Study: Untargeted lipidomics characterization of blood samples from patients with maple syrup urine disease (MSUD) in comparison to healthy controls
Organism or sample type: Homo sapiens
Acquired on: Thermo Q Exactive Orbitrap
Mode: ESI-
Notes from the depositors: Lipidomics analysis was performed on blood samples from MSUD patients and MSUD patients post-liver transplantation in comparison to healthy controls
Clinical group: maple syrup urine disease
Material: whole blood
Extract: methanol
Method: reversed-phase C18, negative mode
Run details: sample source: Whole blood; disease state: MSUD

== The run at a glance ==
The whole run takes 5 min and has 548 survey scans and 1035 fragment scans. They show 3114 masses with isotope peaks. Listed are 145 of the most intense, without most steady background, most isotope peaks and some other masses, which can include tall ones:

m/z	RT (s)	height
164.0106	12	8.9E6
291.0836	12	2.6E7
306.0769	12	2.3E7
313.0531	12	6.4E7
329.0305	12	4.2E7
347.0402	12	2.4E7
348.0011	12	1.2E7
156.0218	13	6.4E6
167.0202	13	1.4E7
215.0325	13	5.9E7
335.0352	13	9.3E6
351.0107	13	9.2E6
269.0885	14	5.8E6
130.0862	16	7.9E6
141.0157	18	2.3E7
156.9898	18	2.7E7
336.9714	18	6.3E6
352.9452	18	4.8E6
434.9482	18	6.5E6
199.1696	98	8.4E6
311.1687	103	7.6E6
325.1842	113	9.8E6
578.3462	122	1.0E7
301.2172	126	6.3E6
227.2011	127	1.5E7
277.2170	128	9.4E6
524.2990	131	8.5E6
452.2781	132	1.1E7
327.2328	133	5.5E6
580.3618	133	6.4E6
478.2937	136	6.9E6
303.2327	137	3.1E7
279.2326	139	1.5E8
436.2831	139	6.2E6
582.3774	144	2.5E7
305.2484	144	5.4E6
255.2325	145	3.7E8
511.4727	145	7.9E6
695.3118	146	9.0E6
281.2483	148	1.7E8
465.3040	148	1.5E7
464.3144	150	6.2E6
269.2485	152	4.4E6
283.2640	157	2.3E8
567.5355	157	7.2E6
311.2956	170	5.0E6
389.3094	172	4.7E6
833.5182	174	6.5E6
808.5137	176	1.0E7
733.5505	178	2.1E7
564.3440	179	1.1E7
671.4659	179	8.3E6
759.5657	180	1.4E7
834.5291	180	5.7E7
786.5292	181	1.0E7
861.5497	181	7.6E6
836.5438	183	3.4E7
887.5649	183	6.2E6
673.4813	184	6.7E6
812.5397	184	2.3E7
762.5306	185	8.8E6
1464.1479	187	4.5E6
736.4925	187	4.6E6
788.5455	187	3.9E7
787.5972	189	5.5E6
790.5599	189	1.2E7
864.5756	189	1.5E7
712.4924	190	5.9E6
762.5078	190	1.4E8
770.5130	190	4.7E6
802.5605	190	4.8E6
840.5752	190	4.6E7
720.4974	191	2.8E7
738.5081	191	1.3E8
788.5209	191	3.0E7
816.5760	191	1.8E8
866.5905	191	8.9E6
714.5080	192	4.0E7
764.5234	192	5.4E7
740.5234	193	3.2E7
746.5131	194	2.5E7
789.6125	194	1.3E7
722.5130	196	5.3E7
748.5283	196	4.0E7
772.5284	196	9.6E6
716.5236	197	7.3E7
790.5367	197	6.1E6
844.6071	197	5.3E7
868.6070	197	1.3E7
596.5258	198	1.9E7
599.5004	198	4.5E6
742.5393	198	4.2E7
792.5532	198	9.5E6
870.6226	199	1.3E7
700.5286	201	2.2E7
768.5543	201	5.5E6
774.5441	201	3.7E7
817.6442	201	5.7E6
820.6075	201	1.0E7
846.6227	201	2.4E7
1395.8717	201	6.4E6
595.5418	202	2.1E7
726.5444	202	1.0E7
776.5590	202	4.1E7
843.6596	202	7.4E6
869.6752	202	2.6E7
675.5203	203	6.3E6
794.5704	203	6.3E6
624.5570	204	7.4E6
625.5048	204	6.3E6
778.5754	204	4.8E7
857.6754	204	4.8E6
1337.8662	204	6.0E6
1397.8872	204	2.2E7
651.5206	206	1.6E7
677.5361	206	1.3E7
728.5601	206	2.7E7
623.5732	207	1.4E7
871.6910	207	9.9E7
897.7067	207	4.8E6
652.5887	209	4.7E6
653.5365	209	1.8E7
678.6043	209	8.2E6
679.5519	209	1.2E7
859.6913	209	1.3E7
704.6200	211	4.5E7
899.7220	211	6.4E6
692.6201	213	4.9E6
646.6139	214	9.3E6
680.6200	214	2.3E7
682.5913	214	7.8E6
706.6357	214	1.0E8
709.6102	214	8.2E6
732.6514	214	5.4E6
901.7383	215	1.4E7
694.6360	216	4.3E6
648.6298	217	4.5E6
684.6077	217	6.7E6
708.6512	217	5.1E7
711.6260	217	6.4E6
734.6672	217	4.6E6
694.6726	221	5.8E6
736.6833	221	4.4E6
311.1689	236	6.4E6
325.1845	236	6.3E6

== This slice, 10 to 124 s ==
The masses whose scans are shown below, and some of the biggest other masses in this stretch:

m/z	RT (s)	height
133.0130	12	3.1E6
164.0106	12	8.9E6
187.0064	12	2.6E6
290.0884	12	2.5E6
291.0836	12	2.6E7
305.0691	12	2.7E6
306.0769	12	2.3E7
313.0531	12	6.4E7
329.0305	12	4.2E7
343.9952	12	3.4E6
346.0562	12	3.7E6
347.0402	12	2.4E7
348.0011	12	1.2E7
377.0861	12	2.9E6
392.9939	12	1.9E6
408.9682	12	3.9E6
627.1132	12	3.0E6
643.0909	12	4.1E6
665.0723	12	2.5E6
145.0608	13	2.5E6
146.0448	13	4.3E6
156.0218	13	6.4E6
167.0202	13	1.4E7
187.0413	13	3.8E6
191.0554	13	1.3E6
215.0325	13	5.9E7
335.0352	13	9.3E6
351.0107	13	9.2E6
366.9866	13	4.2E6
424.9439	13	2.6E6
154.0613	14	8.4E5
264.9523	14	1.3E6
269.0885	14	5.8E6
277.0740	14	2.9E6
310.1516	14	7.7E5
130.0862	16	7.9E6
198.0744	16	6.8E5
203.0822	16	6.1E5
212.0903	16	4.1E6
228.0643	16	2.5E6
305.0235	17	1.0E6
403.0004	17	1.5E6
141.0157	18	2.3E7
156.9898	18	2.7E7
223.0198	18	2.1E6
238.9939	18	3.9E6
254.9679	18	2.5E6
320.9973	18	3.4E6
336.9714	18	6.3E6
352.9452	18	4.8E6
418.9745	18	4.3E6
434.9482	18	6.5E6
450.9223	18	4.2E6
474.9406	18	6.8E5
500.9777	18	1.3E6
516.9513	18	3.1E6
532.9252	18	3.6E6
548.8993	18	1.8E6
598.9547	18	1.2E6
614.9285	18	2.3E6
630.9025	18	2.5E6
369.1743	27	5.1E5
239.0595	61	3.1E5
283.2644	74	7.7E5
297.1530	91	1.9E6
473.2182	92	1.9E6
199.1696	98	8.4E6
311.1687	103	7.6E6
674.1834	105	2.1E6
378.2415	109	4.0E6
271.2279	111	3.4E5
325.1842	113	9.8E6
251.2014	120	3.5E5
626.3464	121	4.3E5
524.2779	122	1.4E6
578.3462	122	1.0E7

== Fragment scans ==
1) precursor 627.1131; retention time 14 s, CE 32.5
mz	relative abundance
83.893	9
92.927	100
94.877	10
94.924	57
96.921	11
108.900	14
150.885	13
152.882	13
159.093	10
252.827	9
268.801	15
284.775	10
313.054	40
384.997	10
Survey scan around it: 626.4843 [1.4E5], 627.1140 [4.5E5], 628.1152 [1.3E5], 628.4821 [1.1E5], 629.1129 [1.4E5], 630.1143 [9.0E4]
Reads as inorganic or metal-containing ion.

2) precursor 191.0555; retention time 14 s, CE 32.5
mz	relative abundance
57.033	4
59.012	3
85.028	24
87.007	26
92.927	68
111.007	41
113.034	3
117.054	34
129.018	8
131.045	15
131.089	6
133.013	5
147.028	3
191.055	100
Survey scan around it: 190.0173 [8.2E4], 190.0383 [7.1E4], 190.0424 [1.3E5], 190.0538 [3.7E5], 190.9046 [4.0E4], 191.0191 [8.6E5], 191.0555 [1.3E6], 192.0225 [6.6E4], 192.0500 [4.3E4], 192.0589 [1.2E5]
Ion formula C7H11O6-; adduct and structure open. This scan alone may not settle the call.

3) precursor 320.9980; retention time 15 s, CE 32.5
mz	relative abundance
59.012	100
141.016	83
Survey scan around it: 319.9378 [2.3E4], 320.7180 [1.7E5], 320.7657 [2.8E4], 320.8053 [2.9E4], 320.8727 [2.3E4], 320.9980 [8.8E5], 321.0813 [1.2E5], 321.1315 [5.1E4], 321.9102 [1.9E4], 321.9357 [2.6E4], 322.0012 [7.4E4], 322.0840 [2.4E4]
Probably not a sample metabolite as such: salt cluster ion, C8H12O8Na2K-.

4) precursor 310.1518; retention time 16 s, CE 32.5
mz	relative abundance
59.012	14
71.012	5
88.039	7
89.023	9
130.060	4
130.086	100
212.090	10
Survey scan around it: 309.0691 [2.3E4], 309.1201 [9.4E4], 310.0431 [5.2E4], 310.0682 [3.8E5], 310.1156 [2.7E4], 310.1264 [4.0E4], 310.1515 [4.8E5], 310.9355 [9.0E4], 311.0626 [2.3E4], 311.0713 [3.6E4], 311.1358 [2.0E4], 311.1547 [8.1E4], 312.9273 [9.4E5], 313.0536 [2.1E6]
Unknown. The spectrum may be mixed.

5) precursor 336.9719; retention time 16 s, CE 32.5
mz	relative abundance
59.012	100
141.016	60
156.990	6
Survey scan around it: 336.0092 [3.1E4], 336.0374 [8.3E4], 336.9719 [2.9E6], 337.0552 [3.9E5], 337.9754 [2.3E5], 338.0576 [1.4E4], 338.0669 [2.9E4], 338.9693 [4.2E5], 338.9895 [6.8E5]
Probably not a sample metabolite as such: salt cluster ion, C8H12O8NaK2-.

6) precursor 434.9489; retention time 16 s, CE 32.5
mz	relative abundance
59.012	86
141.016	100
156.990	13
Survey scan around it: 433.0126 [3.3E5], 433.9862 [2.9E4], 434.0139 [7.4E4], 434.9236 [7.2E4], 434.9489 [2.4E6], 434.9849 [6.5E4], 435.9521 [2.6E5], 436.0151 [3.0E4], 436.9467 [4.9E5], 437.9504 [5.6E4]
Probably not a sample metabolite as such: salt cluster ion, C8H15O12PNaK2-.

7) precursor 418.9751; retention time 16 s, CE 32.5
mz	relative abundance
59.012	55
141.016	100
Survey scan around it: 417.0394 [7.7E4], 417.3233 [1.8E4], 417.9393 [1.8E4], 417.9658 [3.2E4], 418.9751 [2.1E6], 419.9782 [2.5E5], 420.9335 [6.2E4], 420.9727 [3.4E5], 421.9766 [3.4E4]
Probably not a sample metabolite as such: salt cluster ion, C10H15O10Na2K2-.

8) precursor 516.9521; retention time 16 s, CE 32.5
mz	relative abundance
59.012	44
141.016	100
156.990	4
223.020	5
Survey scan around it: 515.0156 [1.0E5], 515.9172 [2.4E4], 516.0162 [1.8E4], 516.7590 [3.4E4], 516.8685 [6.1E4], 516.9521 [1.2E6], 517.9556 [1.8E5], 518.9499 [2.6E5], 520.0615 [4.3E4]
Probably not a sample metabolite as such: salt cluster ion, C10H18O14PNa2K2-.

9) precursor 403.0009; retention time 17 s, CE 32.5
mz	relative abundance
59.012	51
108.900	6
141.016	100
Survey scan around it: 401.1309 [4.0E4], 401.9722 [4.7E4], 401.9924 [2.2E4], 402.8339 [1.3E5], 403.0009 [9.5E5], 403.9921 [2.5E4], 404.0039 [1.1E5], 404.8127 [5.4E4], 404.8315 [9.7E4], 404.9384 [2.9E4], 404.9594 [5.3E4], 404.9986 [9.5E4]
Probably not a sample metabolite as such: salt cluster ion, C8H15O12PNa3-.

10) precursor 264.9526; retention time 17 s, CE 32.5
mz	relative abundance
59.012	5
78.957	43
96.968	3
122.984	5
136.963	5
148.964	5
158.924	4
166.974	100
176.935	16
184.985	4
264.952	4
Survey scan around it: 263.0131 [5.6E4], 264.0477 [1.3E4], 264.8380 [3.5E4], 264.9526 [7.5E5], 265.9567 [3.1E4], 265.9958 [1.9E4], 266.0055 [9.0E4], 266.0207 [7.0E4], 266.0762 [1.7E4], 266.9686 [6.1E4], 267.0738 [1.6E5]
[M-H]- of C3H8O10P2, probably 2,3-Bisphosphoglyceric acid, O=C(O)C(COP(=O)(O)O)OP(=O)(O)O. Class: Organooxygen compounds.
Peak formulas, by exact mass:
  264.952 precursor
  176.935 H3O7P2- loss of C3H4O3
  166.974 C3H4O6P- loss of H3PO4
  158.924 HO6P2- loss of C3H6O4
  136.963 C2H2O5P- loss of CH5O5P
Candidates for C3H8O10P2 [M-H]-, with the chance of each:
  2,3-Bisphosphoglyceric acid, O=C(O)C(COP(=O)(O)O)OP(=O)(O)O (0.81)
  O=C(O)C(CO)OP(=O)(O)OP(=O)(O)O (0.03)
  none of these (0.16)

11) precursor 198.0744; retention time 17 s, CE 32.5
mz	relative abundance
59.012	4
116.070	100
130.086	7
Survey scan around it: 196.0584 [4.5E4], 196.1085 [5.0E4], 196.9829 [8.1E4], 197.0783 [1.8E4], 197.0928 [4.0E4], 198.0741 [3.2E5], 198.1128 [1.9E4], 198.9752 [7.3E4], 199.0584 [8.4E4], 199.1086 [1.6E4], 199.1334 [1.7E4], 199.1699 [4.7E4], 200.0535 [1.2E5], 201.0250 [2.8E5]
Tentative composition C7H13NNaO4-. This ion alone may not settle the call.

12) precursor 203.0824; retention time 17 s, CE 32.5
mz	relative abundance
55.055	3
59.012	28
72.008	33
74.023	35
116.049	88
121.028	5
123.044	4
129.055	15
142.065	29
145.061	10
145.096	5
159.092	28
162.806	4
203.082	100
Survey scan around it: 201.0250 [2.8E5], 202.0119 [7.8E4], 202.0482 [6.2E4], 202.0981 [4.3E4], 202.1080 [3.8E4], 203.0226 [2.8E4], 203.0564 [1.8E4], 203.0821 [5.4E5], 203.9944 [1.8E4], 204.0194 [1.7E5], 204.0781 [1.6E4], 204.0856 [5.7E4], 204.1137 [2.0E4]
Tentative composition C11H11N2O2-. This spectrum alone may not be enough to confirm it.

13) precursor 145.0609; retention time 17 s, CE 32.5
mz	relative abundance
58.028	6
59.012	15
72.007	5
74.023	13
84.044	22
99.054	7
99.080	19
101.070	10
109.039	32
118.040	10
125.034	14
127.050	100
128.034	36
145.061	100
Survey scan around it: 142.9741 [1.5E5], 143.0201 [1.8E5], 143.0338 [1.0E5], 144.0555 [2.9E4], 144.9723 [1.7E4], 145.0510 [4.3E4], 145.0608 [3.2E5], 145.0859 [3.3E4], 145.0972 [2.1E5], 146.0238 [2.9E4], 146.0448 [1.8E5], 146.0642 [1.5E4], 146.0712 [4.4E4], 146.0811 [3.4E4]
Losses from the precursor: NH3 to 128.034, H2O to 127.050, 2 H2O to 109.039, CO2 to 101.070.

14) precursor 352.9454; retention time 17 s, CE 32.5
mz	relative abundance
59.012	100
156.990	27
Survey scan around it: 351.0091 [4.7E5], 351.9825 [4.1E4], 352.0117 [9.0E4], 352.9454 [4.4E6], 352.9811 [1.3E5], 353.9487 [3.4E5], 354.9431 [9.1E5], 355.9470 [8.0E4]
Probably not a sample metabolite as such: salt cluster ion, C6H12O10PK2-.

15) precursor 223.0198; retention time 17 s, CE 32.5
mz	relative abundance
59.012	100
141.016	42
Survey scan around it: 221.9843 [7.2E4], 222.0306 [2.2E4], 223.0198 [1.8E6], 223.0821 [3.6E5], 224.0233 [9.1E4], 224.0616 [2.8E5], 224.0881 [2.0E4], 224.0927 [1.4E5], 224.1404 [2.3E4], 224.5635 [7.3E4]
Probably not a sample metabolite as such: salt cluster ion, C6H9O6Na2-.

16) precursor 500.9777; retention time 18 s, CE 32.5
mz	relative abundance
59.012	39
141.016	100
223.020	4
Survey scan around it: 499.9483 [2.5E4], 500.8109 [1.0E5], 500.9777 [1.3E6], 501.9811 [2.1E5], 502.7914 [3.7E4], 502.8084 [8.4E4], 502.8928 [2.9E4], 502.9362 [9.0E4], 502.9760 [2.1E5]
Probably not a sample metabolite as such: salt cluster ion, C12H18O12Na3K2-.

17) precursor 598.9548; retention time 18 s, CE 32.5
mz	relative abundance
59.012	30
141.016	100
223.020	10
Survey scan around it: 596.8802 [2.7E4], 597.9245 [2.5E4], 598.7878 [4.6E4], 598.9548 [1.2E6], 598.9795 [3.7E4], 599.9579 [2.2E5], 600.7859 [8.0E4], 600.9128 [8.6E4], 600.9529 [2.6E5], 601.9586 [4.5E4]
Probably not a sample metabolite as such: salt cluster ion, C12H21O16PNa3K2-.

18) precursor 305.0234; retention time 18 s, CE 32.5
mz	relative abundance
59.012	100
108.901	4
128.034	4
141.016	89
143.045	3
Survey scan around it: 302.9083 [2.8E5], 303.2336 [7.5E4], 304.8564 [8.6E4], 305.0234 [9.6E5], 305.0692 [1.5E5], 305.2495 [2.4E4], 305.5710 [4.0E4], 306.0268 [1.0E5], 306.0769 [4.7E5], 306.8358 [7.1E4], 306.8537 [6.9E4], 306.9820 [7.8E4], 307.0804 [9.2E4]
Probably not a sample metabolite as such: salt cluster ion, C8H12O8Na3-.

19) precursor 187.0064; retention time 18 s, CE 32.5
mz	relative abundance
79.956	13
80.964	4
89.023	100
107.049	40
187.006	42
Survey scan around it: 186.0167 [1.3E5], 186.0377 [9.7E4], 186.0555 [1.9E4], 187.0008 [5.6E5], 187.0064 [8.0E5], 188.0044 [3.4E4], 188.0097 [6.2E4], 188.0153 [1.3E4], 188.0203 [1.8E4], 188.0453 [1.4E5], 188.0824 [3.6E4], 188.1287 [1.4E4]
C7H7O4S-; most likely C7H8O4S as [M-H]-. No structure assigned. Much of the strong signal is not assigned to this ion.

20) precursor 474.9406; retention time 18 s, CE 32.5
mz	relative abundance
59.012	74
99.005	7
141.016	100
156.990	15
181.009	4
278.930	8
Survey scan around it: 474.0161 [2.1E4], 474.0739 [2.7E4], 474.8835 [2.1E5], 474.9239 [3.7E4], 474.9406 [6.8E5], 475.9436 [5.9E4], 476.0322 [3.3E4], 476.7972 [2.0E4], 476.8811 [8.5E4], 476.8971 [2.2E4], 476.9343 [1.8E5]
Probably not a sample metabolite as such: salt cluster ion, C8H16O13PNa2K2-.

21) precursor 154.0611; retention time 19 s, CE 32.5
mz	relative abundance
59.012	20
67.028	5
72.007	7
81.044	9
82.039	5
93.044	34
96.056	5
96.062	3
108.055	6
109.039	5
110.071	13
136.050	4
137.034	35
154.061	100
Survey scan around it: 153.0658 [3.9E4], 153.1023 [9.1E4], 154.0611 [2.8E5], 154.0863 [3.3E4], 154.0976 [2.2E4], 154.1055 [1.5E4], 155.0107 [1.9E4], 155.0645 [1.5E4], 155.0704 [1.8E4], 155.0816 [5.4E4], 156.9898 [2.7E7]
Losses from the precursor: NH3 to 137.034, CO2 to 110.071, CH3NO to 109.039, CH2O2 to 108.055.

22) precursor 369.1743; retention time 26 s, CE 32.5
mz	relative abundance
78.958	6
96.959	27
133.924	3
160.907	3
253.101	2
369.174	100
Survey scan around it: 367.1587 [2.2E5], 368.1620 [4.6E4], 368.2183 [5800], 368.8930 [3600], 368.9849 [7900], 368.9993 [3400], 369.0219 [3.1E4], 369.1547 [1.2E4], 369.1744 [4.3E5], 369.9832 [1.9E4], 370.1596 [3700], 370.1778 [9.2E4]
Tentative composition C19H29O5S-.

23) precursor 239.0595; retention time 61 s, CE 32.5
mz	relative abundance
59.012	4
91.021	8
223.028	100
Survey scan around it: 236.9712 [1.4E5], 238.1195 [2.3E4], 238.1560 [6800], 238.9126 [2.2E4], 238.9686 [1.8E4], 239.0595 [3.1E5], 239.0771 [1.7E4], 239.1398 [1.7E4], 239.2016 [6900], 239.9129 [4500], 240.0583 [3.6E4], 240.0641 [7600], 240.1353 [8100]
Candidate ion formulas, none certain: C8H15O6S-, score 0.35.

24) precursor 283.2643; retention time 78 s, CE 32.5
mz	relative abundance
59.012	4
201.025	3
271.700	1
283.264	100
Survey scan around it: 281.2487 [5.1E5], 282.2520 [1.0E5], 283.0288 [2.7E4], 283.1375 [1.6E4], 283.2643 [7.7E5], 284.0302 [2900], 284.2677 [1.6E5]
C18H35O2-; most likely C18H36O2 as [M-H]-. No structure assigned.

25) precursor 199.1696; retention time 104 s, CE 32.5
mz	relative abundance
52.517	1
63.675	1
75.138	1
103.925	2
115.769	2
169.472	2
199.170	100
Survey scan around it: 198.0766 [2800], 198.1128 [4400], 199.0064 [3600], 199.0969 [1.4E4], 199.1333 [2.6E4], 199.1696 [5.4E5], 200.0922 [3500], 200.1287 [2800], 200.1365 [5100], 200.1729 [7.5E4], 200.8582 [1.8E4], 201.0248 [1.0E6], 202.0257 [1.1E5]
Tentative composition C12H23O2-. Possibly formed in the source.

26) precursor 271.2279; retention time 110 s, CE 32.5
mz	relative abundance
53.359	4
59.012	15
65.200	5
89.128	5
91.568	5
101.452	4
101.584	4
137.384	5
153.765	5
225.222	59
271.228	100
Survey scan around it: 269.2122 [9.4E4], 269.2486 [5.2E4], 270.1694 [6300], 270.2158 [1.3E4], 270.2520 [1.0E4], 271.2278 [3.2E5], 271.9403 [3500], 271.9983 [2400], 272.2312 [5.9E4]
Ion formula C16H31O3-; adduct and structure open. Class: Fatty Acyls.
Peak formulas, by exact mass:
  271.228 precursor
  225.222 C15H29O- loss of CH2O2

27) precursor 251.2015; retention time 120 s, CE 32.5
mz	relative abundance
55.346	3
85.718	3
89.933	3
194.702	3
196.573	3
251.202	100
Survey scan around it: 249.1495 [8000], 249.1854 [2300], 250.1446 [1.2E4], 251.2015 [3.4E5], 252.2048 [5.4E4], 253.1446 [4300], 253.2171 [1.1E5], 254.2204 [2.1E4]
Ion formula C16H27O2-; adduct and structure open. Possibly formed in the source.

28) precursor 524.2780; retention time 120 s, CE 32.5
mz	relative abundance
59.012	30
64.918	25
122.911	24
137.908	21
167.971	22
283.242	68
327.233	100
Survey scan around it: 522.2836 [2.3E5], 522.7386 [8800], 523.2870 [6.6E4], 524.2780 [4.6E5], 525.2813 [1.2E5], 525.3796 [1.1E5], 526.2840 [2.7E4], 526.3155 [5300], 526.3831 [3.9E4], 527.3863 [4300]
A weak lead: LPE 22:6, C27H44NO7P, [M-H]-.
Peak formulas, by exact mass:
  327.233 C22H31O2- loss of C5H12NO5P
  283.242 C21H31-
  167.971 C2H3NO6P-

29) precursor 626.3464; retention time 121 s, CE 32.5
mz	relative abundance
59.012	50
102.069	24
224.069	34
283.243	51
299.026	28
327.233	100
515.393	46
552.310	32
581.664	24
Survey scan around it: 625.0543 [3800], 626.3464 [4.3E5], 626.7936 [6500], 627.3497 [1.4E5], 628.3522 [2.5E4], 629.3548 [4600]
Tentative composition C32H53NO9P-. This scan alone may not settle the call.

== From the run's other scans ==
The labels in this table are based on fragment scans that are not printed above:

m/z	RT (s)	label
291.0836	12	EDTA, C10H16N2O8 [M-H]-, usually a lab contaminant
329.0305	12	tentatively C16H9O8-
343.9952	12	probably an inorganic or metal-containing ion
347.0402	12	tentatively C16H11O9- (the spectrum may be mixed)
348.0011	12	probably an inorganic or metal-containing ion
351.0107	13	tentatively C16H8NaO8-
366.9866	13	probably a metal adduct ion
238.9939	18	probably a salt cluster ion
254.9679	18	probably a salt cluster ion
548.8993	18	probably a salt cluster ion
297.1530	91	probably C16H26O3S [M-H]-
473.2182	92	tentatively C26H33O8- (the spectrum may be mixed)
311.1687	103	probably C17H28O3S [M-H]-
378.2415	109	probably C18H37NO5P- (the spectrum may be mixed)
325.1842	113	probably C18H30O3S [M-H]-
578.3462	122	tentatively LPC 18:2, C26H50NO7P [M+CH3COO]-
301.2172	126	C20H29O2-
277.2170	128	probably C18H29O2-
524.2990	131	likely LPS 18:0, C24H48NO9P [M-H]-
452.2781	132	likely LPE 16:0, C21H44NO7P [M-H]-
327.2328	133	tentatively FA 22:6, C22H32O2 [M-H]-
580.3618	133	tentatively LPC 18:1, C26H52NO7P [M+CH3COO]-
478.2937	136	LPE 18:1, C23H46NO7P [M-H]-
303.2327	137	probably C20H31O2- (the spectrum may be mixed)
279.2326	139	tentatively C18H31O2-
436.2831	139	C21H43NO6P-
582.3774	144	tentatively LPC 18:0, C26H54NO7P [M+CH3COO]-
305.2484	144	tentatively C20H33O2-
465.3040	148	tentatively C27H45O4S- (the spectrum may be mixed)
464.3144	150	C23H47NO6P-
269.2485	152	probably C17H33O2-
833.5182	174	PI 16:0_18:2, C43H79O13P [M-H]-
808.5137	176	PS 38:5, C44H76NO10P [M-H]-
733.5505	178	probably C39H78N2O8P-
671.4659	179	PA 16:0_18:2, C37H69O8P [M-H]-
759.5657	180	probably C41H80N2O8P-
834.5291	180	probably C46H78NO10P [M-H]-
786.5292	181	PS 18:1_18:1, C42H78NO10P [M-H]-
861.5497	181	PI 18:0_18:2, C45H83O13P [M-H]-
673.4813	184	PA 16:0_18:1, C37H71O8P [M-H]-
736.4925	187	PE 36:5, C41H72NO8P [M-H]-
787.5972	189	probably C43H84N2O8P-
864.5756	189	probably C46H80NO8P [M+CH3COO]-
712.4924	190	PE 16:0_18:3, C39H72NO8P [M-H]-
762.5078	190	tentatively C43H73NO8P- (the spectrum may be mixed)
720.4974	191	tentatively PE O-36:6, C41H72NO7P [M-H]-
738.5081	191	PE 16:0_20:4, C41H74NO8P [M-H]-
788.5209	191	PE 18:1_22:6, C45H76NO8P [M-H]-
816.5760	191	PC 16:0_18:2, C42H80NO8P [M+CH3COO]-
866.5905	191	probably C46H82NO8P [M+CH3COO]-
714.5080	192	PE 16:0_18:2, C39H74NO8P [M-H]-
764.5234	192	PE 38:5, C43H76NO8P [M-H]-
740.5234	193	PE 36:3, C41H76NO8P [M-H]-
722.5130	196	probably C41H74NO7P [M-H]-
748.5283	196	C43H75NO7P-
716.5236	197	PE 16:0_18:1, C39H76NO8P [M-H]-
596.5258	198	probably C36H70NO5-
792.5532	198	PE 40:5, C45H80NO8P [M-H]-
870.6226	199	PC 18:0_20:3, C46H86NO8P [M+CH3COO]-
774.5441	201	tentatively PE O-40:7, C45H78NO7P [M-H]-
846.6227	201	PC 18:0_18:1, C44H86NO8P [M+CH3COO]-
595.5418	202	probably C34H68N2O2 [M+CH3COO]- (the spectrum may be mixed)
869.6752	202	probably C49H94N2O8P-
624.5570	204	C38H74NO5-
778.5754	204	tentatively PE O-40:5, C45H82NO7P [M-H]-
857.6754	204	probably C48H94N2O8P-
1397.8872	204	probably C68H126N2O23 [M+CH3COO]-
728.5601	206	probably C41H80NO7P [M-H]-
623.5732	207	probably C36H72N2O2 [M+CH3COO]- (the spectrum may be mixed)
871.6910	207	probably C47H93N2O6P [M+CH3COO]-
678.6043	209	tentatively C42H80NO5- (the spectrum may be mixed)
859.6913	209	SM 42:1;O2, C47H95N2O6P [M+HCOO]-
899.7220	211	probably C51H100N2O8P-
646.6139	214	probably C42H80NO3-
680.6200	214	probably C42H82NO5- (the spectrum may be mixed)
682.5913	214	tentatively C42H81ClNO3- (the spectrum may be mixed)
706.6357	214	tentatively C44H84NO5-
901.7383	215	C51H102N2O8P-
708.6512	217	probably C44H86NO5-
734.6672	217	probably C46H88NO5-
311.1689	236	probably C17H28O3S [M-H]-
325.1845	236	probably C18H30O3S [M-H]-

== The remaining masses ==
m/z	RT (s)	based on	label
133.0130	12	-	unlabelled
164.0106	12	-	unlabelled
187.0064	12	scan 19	probably C7H8O4S [M-H]- (the spectrum may be mixed)
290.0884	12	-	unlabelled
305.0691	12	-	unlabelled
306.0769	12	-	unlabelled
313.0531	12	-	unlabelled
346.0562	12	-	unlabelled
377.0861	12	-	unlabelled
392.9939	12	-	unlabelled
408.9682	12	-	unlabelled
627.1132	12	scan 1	probably an inorganic or metal-containing ion
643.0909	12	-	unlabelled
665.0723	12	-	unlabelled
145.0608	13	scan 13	unlabelled
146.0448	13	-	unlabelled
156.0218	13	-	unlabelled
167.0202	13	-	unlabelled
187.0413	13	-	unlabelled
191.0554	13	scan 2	probably C7H11O6-
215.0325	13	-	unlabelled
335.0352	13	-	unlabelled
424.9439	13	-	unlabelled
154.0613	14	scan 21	unlabelled
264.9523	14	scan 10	likely 2,3-Bisphosphoglyceric acid, C3H8O10P2 [M-H]-
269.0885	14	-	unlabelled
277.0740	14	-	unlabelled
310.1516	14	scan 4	unlabelled
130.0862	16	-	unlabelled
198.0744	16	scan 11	tentatively C7H13NNaO4-
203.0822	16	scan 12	tentatively C11H11N2O2-
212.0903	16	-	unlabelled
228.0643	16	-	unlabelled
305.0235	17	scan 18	probably a salt cluster ion
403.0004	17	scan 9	probably a salt cluster ion
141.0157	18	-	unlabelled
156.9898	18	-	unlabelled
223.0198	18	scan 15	probably a salt cluster ion
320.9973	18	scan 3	probably a salt cluster ion
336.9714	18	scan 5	probably a salt cluster ion
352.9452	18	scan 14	probably a salt cluster ion
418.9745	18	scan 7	probably a salt cluster ion
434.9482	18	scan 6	probably a salt cluster ion
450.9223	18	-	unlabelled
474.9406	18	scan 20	probably a salt cluster ion
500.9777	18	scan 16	probably a salt cluster ion
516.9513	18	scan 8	probably a salt cluster ion
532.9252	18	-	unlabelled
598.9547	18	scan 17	probably a salt cluster ion
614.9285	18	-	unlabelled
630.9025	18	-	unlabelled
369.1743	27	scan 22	tentatively C19H29O5S-
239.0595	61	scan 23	unlabelled
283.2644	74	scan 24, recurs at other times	probably C18H36O2 [M-H]- (perhaps background, or a peak's tail)
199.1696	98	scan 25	tentatively C12H23O2-
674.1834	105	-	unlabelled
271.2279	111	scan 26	C16H31O3-
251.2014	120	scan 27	probably C16H27O2-
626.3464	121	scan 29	tentatively C32H53NO9P-
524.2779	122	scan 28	tentatively LPE 22:6, C27H44NO7P [M-H]-
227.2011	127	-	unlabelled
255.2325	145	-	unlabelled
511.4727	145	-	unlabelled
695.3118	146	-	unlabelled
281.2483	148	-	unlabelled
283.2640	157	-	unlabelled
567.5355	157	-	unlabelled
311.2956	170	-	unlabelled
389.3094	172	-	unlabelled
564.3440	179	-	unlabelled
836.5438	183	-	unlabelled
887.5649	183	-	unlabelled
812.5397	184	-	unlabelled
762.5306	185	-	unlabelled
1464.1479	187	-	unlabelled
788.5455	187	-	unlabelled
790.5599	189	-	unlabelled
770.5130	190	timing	probably [M-H-H2O]- of the molecule that gives 788.5209 (PE 18:1_22:6)
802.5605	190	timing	probably [M+HCOO]- of the molecule that gives 816.5760 (PC 16:0_18:2)
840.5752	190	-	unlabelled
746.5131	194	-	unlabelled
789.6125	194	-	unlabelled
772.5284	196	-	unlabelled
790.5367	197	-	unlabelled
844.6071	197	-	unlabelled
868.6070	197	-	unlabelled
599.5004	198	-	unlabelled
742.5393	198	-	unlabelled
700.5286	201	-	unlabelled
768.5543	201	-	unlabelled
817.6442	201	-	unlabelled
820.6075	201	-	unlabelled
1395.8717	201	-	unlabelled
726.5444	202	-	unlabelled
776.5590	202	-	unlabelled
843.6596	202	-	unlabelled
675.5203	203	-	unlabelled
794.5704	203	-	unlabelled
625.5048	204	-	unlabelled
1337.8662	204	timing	probably [M-H]- of the molecule that gives 1397.8872 (C68H126N2O23)
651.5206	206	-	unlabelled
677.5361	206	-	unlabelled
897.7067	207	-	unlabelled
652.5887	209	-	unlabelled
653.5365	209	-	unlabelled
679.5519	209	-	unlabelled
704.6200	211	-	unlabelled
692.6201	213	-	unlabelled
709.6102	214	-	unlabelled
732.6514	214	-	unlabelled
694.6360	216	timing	probably [M+HCOO]- of the molecule that gives 708.6512 (C42H83NO3)
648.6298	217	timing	probably [M-H]- of the molecule that gives 708.6512 (C42H83NO3)
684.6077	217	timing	probably [M+Cl]- of the molecule that gives 708.6512 (C42H83NO3)
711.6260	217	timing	probably [M+NO3]- of the molecule that gives 708.6512 (C42H83NO3)
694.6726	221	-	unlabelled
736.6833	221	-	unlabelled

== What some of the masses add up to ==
- At 191 s, 2 masses probably come from one molecule, PC 16:0_18:2 (C42H80NO8P): 816.5760 [M+CH3COO]- and 802.5605 [M+HCOO]-.
- At 191 s, 2 masses probably come from one molecule, PE 18:1_22:6 (C45H76NO8P): 788.5209 [M-H]- and 770.5130 [M-H-H2O]-.
- At 204 s, 2 masses probably come from one molecule, C68H126N2O23: 1397.8872 [M+CH3COO]- and 1337.8662 [M-H]-.
- At 217 s, 5 masses probably come from one molecule, C42H83NO3: 708.6512 [M+CH3COO]-, 648.6298 [M-H]-, 694.6360 [M+HCOO]-, 684.6077 [M+Cl]- and 711.6260 [M+NO3]-.